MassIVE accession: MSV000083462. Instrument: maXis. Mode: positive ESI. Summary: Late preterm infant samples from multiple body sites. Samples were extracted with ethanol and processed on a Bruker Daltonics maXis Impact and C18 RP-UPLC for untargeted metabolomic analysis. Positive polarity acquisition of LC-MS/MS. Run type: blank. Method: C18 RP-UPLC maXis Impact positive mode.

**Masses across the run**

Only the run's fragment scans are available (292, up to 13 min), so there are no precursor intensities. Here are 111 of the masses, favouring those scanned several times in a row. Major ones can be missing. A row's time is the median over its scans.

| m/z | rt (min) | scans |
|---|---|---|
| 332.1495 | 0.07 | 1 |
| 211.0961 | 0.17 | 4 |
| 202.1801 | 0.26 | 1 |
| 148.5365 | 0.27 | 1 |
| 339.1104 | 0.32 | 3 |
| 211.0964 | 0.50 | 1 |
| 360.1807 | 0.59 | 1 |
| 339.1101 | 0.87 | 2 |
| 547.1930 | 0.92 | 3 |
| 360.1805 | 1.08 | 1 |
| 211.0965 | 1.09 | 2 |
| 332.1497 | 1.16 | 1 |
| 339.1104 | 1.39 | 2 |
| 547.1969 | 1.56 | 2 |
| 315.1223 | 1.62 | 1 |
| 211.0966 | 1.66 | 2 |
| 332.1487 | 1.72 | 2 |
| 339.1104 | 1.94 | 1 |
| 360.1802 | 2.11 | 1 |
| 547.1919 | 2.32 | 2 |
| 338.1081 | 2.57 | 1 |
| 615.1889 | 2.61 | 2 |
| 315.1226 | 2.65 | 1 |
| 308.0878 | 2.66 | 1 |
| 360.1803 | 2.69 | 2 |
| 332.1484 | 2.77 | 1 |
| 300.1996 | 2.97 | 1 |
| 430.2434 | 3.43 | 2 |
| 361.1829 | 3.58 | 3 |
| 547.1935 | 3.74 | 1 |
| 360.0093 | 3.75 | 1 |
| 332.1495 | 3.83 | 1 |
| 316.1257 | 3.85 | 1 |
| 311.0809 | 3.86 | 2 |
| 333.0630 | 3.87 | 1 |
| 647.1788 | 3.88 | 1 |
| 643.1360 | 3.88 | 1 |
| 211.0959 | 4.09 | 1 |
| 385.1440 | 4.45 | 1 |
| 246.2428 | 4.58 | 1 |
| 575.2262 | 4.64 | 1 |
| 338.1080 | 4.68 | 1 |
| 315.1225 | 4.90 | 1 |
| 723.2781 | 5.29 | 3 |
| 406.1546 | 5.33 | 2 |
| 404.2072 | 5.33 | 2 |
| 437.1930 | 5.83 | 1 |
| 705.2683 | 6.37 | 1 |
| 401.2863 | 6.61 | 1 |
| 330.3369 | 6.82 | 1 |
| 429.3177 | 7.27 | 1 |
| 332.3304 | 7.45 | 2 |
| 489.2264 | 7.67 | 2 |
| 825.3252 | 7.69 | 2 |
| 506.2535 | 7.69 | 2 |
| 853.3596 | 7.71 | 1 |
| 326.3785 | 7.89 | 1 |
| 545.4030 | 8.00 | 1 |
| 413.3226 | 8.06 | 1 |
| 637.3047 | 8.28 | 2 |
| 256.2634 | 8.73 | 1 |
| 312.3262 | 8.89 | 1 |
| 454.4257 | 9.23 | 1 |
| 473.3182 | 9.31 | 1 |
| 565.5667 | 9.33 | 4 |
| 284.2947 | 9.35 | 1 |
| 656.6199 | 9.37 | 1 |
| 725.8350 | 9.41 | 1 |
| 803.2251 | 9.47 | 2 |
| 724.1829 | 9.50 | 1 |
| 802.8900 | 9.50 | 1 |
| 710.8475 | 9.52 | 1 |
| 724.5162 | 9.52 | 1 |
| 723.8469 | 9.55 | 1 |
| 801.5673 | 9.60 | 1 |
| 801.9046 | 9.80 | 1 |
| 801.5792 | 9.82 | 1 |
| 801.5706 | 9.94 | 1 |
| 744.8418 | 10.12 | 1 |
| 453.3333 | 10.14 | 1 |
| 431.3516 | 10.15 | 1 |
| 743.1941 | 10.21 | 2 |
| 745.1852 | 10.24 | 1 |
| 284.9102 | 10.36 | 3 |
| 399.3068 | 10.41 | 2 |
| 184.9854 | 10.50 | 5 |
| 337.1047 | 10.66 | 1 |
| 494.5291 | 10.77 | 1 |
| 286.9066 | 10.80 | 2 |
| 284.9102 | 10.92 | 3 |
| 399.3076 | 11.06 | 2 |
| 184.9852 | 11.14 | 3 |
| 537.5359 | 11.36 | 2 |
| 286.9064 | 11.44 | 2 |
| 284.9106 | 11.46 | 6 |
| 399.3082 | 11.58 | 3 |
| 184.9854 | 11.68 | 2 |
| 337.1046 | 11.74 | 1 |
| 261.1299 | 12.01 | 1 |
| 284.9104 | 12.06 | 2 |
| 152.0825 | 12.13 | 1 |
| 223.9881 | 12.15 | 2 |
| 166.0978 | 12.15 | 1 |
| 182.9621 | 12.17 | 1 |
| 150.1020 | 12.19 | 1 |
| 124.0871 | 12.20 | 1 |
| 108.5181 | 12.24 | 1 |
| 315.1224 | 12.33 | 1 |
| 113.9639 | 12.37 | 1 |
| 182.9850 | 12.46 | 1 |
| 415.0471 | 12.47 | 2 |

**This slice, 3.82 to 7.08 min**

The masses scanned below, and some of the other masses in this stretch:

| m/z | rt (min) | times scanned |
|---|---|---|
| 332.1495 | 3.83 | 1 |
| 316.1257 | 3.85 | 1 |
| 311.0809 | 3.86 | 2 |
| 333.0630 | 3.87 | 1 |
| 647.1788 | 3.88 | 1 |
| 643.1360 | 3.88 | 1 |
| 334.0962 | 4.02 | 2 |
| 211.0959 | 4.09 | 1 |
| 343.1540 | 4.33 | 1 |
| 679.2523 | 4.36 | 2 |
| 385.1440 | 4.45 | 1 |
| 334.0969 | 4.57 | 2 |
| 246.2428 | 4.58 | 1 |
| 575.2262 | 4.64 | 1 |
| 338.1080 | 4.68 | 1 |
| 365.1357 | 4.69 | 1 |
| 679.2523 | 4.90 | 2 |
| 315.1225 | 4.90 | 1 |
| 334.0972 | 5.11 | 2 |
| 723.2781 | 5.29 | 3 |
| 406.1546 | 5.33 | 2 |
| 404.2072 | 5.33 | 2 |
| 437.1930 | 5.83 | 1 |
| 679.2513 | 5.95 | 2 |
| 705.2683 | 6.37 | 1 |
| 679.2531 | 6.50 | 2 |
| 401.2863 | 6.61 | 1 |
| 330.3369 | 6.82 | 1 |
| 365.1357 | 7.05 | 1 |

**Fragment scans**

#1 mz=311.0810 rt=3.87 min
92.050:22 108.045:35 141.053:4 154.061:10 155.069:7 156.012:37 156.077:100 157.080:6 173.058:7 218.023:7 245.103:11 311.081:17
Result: Likely Sulfadimethoxine, COc1cc(NS(=O)(=O)c2ccc(N)cc2)nc(OC)n1 (C12H14N4O4S, [M+H]+). Estimated probability 0.79. Likely class: Benzene and substituted derivatives.
Chance of each structure for C12H14N4O4S [M+H]+:
  0.79 Sulfadimethoxine, COc1cc(NS(=O)(=O)c2ccc(N)cc2)nc(OC)n1
  0.09 sulphamoprine, COc1cc(OC)nc(NS(=O)(=O)c2ccc(N)cc2)n1
  0.05 Sulfadoxine, COc1ncnc(NS(=O)(=O)c2ccc(N)cc2)c1OC
  0.07 something else
Fragment ions:
  92.050 C6H6N+ (piece *c1ccc(N)cc1)
  108.045 C6H6NO+
  154.061 C6H8N3O2+ (piece *Nc1cc(OC)nc(OC)n1)
  156.012 C6H6NO2S+ (piece *S(=O)(=O)c1ccc(N)cc1)
  156.077 C6H10N3O2+ (piece *Nc1cc(OC)nc(OC)n1)
  218.023 C6H8N3O4S+ (piece *S(=O)(=O)Nc1cc(OC)nc(OC)n1)
  245.103 C12H13N4O2+ (H2O2S lost)
  311.081 precursor

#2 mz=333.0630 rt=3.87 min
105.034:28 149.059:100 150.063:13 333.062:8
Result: Elutes with scan 1, and together they fit one molecule, C12H14N4O4S, as [M+H]+ there and [M+Na]+ here. Likely Sulfadimethoxine, COc1cc(NS(=O)(=O)c2ccc(N)cc2)nc(OC)n1 (C12H14N4O4S, [M+Na]+). Estimated probability 0.74. Likely class: Benzene and substituted derivatives. Another ion of the same compound would help confirm this.
Fragment ions:
  105.034 C7H5O+
  333.062 precursor

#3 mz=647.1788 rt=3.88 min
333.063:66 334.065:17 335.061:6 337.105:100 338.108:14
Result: Candidate ion formulas, none certain: C27H35O18+, score 0.26; C34H31O13+, score 0.09.

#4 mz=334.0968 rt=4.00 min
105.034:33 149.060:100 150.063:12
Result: Unassigned.

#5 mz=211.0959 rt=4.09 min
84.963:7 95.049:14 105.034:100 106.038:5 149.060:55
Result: Tentatively 2-(2-Hydroxyethoxy)ethyl benzoate, O=C(OCCOCCO)c1ccccc1 (C11H14O4, [M+H]+). Estimated probability 0.69. Likely class: Benzene and substituted derivatives. This scan alone may not settle the call.
Chance of each structure for C11H14O4 [M+H]+:
  0.69 2-(2-Hydroxyethoxy)ethyl benzoate, O=C(OCCOCCO)c1ccccc1
  0.31 something else
Fragment ions:
  95.049 C6H7O+
  105.034 C7H5O+
  149.060 C9H9O2+ (C2H6O2 lost)

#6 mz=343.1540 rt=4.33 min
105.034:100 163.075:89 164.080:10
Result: Tentatively Di(propylene glycol) dibenzoate, CC(COCC(C)OC(=O)c1ccccc1)OC(=O)c1ccccc1 (C20H22O5, [M+H]+). Estimated probability 0.61. Likely class: Benzene and substituted derivatives.
Chance of each structure for C20H22O5 [M+H]+:
  0.61 Di(propylene glycol) dibenzoate, CC(COCC(C)OC(=O)c1ccccc1)OC(=O)c1ccccc1
  0.11 2-(2-benzoyloxypropoxy)propyl benzoate, CC(COC(=O)c1ccccc1)OCC(C)OC(=O)c1ccccc1
  0.10 3-(3-benzoyloxypropoxy)propyl benzoate, O=C(OCCCOCCCOC(=O)c1ccccc1)c1ccccc1
  0.09 2-(1-benzoyloxypropan-2-yloxy)propyl benzoate, CC(COC(=O)c1ccccc1)OC(C)COC(=O)c1ccccc1
  0.09 something else
Fragment ions:
  105.034 C7H5O+
  163.075 C10H11O2+

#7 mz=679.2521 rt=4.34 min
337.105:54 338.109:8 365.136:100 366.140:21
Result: Candidate ion formulas, none certain: C40H39O10+, score 0.12.

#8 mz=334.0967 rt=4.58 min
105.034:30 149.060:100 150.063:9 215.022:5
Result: Not annotated.

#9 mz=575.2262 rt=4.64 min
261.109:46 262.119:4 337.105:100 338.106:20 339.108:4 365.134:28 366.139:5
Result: Tentative composition C31H36NaO9+. Estimated probability 0.60.
Fragment ions:
  261.109 C13H18NaO4+
  365.134 C20H22NaO5+

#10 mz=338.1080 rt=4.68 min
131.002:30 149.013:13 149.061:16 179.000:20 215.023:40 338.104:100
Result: Tentative composition C18H18NaO5+. What was isolated is the M+1 isotope of that ion.

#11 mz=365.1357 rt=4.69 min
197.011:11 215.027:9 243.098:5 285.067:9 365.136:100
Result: Tentative composition C20H22NaO5+. This scan alone may not settle the call.

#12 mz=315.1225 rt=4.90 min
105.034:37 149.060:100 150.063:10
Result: Tentatively Diethylene glycol dibenzoate, O=C(OCCOCCOC(=O)c1ccccc1)c1ccccc1 (C18H18O5, [M+H]+). Estimated probability 0.56.
Chance of each structure for C18H18O5 [M+H]+:
  0.56 Diethylene glycol dibenzoate, O=C(OCCOCCOC(=O)c1ccccc1)c1ccccc1
  0.44 something else
Fragment ions:
  105.034 C7H5O+
  149.060 C9H9O2+

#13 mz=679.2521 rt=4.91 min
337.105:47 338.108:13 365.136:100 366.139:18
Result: Candidate ion formulas, none certain: C40H39O10+, score 0.15.

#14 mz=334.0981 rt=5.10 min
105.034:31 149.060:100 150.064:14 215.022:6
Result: No confident match or formula.

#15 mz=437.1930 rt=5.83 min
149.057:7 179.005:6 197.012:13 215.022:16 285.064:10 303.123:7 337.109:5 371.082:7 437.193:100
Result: Tentative composition C24H30NaO6+. This scan alone may not settle the call.

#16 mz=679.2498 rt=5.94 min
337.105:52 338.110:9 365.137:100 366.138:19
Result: Candidate ion formulas, none certain: C29H43O18+, score 0.12.

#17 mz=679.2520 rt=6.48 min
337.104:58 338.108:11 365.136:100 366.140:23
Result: Ion C38H40NaO10+, likely [2M+Na]+ of C19H20O5; structure open. Another ion of the same compound would help confirm this. Estimated probability 0.75.

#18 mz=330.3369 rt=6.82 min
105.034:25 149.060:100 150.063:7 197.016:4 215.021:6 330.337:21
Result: The ion is C20H44NO2+.

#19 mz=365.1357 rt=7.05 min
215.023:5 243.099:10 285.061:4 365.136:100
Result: Ion C20H22NaO5+, likely [M+Na]+ of C20H22O5; structure open. Estimated probability 0.79. Likely class: Benzene and substituted derivatives. This scan alone may not settle the call.
Chance of each structure for C20H22O5 [M+Na]+:
  0.20 Di(propylene glycol) dibenzoate, CC(COCC(C)OC(=O)c1ccccc1)OC(=O)c1ccccc1
  0.11 2-(2-benzoyloxypropoxy)propyl benzoate, CC(COC(=O)c1ccccc1)OCC(C)OC(=O)c1ccccc1
  0.08 3-(3-benzoyloxypropoxy)propyl benzoate, O=C(OCCCOCCCOC(=O)c1ccccc1)c1ccccc1
  0.61 something else
Fragment ions:
  243.099 C13H16NaO3+
  365.136 precursor

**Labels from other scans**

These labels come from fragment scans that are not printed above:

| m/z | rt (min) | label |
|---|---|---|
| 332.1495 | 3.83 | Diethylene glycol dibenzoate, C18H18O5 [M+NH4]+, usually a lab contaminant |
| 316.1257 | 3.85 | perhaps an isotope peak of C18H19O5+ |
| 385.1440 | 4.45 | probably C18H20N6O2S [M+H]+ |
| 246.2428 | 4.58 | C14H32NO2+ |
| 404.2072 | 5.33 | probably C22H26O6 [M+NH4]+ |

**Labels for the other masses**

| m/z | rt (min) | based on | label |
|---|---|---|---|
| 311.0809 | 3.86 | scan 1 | likely Sulfadimethoxine, C12H14N4O4S [M+H]+, often an added standard |
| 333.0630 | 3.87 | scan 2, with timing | probably [M+Na]+ of the molecule that gives 311.0809 (likely Sulfadimethoxine), often an added standard |
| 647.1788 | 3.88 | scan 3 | not assigned |
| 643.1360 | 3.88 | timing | probably [2M+Na]+ of the molecule that gives 311.0809 (likely Sulfadimethoxine), often an added standard |
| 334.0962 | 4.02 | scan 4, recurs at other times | not assigned (perhaps background, or a peak's tail) |
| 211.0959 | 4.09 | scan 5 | tentatively 2-(2-Hydroxyethoxy)ethyl benzoate, C11H14O4 [M+H]+, usually a lab contaminant |
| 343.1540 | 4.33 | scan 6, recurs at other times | tentatively Di(propylene glycol) dibenzoate, C20H22O5 [M+H]+, usually a lab contaminant (perhaps background, or a peak's tail) |
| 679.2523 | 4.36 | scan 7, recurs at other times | not assigned (perhaps background, or a peak's tail) |
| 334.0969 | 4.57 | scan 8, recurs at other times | not assigned (perhaps background, or a peak's tail) |
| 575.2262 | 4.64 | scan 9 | tentatively C31H36NaO9+ |
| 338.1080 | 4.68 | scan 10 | perhaps an isotope peak of C18H18NaO5+ |
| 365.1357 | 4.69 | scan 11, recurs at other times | tentatively C20H22NaO5+ (perhaps background, or a peak's tail) |
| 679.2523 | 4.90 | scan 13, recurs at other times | not assigned (perhaps background, or a peak's tail) |
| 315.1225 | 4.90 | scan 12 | tentatively Diethylene glycol dibenzoate, C18H18O5 [M+H]+, usually a lab contaminant |
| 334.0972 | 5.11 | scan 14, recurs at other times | not assigned (perhaps background, or a peak's tail) |
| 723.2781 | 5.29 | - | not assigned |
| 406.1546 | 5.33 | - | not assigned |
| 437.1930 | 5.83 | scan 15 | tentatively C24H30NaO6+ |
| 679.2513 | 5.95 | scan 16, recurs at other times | not assigned (perhaps background, or a peak's tail) |
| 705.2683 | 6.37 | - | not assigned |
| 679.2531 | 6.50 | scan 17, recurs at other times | probably C19H20O5 [2M+Na]+ (perhaps background, or a peak's tail) |
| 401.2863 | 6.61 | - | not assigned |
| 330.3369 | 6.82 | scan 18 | probably C20H44NO2+ |
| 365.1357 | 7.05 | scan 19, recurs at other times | probably C20H22O5 [M+Na]+ (perhaps background, or a peak's tail) |

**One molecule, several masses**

- At 3.86 min, 3 masses probably come from one molecule, likely Sulfadimethoxine (C12H14N4O4S), often an added standard: 311.0809 [M+H]+, 333.0630 [M+Na]+ and 643.1360 [2M+Na]+.